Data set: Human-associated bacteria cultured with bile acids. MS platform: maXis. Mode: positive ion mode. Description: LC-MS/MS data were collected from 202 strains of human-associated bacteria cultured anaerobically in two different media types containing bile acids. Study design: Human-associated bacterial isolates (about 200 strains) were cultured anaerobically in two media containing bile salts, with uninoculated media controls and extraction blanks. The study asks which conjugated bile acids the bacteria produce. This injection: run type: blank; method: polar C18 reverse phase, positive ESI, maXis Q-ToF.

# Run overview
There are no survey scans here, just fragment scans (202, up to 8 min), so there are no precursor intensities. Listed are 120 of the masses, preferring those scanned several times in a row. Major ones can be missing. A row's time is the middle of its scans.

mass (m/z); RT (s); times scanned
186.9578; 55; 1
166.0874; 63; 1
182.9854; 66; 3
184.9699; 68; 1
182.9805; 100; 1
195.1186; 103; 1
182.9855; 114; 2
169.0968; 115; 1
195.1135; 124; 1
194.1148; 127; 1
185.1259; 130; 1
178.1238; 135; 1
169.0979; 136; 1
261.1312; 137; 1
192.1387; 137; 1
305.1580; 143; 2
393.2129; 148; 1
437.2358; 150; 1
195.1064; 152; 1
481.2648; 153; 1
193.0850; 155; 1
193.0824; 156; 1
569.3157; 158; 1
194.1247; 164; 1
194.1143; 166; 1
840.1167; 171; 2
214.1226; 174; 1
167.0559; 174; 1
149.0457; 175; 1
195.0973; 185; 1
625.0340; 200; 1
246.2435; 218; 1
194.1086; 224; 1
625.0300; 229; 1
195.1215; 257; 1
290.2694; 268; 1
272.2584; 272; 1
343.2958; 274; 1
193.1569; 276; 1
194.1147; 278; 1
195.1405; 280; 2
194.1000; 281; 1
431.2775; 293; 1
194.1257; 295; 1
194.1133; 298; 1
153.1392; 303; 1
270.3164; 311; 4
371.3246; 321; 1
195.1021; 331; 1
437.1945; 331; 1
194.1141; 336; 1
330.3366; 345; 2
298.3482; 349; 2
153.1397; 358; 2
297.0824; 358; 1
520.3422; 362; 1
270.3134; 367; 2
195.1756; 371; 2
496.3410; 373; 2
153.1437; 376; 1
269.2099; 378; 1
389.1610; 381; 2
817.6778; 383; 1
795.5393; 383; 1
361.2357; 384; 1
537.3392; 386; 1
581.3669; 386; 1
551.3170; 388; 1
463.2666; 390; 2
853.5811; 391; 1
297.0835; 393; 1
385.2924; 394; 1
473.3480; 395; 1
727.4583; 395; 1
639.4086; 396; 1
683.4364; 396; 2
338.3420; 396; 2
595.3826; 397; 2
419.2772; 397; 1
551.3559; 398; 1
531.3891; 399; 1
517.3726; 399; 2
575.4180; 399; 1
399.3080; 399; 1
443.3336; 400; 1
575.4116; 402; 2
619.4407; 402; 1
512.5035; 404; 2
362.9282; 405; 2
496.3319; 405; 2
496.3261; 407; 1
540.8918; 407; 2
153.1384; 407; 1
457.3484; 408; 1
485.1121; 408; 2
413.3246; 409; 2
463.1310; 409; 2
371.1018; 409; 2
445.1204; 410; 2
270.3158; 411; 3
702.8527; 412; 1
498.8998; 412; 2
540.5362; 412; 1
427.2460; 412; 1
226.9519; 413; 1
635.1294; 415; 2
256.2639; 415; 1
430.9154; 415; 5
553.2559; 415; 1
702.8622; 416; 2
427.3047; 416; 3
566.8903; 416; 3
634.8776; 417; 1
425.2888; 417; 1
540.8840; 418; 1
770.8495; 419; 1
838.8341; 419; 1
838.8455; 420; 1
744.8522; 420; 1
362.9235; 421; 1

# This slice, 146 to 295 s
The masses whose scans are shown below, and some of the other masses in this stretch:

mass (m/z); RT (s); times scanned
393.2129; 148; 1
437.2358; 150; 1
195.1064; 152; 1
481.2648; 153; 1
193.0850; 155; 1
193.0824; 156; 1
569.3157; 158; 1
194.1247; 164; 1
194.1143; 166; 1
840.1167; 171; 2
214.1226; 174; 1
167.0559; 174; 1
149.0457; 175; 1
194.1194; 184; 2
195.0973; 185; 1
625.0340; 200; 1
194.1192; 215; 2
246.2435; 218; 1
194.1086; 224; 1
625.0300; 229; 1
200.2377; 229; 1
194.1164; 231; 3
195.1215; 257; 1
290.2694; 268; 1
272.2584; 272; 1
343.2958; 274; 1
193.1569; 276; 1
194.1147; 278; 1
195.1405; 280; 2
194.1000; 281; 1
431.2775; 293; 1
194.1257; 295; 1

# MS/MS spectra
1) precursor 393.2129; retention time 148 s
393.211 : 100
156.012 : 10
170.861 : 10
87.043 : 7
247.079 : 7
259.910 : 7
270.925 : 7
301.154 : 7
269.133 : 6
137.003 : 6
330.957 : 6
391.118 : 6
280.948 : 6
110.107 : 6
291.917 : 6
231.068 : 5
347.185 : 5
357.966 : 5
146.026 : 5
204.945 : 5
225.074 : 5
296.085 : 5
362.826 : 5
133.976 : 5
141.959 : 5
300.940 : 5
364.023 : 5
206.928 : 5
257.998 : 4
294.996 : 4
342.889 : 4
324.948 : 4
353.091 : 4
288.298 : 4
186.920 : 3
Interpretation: Best ion formula, uncertain: C19H29N4O5+. This scan alone may not settle the call.

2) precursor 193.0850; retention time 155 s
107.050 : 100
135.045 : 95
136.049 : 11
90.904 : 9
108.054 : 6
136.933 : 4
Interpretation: Ion formula C11H13O3+; adduct and structure open. This scan alone may not settle the call.

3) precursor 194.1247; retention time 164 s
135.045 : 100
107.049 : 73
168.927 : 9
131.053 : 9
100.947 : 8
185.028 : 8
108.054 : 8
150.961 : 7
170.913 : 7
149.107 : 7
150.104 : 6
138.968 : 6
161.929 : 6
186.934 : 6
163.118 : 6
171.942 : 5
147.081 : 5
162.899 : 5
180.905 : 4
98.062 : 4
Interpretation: Not annotated.

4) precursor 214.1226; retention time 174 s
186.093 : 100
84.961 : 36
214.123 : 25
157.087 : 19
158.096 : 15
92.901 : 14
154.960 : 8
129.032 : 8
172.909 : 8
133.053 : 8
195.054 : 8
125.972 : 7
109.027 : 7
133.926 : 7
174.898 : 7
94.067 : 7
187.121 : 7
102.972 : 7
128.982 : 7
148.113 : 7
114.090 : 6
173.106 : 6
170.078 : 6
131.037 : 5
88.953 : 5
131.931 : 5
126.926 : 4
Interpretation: Best ion formula, uncertain: C14H16NO+.

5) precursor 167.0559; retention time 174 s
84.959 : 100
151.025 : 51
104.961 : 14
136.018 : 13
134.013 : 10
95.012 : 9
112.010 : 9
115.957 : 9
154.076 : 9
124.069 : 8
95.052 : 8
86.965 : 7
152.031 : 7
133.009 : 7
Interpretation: Best ion formula, uncertain: C5H11O6+. This scan alone may not settle the call. Some main peaks are unassigned, so the spectrum may be mixed.

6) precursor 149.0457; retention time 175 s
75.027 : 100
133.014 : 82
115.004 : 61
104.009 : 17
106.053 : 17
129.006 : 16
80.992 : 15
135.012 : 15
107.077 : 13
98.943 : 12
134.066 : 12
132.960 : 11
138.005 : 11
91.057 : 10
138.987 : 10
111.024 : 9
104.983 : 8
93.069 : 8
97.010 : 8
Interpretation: Best ion formula, uncertain: C6H13S2+. Some main peaks are unassigned, so the spectrum may be mixed.

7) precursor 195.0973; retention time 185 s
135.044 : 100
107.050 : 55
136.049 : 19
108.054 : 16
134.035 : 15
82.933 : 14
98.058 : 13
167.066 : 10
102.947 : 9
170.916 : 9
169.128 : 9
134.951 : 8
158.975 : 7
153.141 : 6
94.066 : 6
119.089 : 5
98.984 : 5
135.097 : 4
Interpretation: Low-mass fragments fit 94.066 C6H8N+.

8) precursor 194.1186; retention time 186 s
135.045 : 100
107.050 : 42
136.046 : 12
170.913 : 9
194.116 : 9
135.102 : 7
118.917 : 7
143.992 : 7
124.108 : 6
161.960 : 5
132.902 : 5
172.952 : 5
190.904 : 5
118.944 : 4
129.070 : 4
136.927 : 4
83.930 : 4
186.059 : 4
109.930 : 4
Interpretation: Ion formula C11H16NO2+; adduct and structure open. This scan alone may not settle the call. Confidence 0.96.
Candidates, with the chance of each:
(4-carboxyphenyl)methyl-trimethylazanium, C[N+](C)(C)Cc1ccc(C(=O)O)cc1 as [M]+ 0.13
2-phenyl-2-(trimethylazaniumyl)acetate, C[N+](C)(C)C(C(=O)[O-])c1ccccc1 as [M+H]+ 0.03
C[N+](C)(C)CC(=O)c1ccc(O)cc1 as [M]+ (in silico) 0.03
not listed 0.81
Peak assignments:
194.116 = C11H16NO2+ (precursor)
135.045 = C8H7O2+ loss of C3H9N
129.070 = C10H9+
107.050 = C7H7O+ loss of C4H9NO

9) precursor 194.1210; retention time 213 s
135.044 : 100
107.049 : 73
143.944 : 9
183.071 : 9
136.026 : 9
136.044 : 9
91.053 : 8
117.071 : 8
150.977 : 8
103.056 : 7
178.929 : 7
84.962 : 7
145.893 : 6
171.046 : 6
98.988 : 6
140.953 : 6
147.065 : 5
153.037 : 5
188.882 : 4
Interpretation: Unknown.

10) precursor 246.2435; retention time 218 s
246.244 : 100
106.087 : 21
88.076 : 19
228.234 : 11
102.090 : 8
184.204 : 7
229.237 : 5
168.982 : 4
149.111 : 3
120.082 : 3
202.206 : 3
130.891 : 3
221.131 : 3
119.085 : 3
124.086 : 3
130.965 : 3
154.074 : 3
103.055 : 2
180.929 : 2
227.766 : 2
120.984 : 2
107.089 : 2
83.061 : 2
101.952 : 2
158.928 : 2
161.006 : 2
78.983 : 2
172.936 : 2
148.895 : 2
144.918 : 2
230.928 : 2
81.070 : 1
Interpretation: Ion formula C14H32NO2+; adduct and structure open.

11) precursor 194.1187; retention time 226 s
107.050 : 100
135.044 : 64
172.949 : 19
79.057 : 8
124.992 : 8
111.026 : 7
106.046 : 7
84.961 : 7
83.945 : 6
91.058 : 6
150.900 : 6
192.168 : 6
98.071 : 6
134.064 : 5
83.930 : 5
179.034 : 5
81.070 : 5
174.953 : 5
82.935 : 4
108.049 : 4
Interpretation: Ion formula C11H16NO2+; adduct and structure open. This scan alone may not settle the call. Confidence 0.97.
Peak assignments:
135.044 = C8H7O2+ loss of C3H9N
107.050 = C7H7O+ loss of C4H9NO
81.070 = C6H9+ loss of C5H7NO2

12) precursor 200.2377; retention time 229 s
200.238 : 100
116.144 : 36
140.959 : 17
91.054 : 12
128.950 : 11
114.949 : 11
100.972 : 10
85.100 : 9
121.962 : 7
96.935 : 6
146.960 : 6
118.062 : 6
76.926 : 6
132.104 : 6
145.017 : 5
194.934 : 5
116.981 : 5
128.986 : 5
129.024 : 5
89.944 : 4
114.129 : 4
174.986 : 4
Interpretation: Best ion formula, uncertain: C13H30N+.

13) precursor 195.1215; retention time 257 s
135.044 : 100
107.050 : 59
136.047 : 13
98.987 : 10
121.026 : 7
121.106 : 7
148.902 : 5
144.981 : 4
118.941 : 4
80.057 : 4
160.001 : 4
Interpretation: Ion formula C11H16NO2+; adduct and structure open. The selected precursor is its M+1 isotope peak. Confidence 0.94.

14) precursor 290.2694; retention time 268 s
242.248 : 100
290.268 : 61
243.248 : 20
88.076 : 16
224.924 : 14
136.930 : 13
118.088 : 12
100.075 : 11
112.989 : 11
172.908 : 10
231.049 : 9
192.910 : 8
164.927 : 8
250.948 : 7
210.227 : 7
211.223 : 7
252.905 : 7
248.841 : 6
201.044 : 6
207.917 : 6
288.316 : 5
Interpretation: Likely formula C16H35NO3 ([M+H]+, ion C16H36NO3+). Confidence 0.71.
Candidates, with the chance of each:
16-hydroxypalmitic acid, O=C(O)CCCCCCCCCCCCCCCO as [M+NH4]+ 0.11
N,N-bis(2-hydroxyethyl)dodecan-1-amine oxide, CCCCCCCCCCCC[N+]([O-])(CCO)CCO as [M+H]+ 0.04
not listed 0.85
Peak assignments:
290.268 = C16H36NO3+ (precursor)
242.248 = C15H32NO+ loss of CH4O2
100.075 = C5H10NO+
88.076 = C4H10NO+

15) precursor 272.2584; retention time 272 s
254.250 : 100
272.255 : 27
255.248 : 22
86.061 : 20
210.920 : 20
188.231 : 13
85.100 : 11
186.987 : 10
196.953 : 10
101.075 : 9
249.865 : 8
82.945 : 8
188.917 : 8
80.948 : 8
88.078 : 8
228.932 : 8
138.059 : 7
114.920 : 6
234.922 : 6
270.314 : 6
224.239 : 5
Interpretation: Best ion formula, uncertain: C16H34NO2+.

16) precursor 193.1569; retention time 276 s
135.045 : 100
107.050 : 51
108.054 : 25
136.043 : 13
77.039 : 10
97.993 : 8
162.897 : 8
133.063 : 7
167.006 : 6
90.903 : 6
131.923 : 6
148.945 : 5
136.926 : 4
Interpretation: Low-mass fragments fit 77.039 C6H5+.

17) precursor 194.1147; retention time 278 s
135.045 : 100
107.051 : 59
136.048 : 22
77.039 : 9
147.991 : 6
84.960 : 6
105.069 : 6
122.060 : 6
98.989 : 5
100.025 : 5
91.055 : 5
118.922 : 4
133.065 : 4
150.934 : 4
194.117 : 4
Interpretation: Low-mass fragments fit 122.060 C7H8NO+.

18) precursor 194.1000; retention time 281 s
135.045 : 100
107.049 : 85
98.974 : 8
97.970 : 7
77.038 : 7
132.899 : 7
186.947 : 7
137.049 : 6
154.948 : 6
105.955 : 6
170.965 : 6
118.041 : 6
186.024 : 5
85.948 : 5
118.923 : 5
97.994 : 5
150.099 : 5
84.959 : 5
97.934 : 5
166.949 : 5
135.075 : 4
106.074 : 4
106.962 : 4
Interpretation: Low-mass fragments fit 77.038 C6H5+.

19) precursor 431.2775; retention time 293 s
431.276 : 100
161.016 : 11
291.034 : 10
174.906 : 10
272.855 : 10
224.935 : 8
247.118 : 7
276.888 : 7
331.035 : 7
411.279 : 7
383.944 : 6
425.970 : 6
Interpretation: Best ion formula, uncertain: C24H40NaO5+. This scan alone may not settle the call.

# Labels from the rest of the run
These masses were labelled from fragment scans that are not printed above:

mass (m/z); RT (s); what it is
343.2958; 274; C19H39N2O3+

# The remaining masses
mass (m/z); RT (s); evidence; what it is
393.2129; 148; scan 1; tentatively C19H29N4O5+
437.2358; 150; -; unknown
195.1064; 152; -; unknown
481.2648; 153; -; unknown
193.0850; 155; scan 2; probably C11H13O3+
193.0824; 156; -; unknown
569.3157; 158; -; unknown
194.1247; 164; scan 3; unknown
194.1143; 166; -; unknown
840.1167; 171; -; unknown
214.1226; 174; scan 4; tentatively C14H16NO+
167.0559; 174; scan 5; tentatively C5H11O6+ (the spectrum may be mixed)
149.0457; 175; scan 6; tentatively C6H13S2+ (the spectrum may be mixed)
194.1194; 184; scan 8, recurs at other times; probably C11H16NO2+ (perhaps background, or a peak's tail)
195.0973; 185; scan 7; unknown
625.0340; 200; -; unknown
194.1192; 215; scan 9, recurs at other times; unknown (perhaps background, or a peak's tail)
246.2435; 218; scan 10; probably C14H32NO2+
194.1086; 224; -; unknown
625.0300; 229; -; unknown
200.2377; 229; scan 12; tentatively C13H30N+
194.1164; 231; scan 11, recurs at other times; probably C11H16NO2+ (perhaps background, or a peak's tail)
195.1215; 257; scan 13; perhaps an isotope peak of C11H16NO2+
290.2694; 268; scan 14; probably C16H35NO3 [M+H]+
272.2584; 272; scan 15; tentatively C16H34NO2+
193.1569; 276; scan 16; unknown
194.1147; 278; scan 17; unknown
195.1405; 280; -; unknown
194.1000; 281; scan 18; unknown
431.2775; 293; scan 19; tentatively C24H40NaO5+
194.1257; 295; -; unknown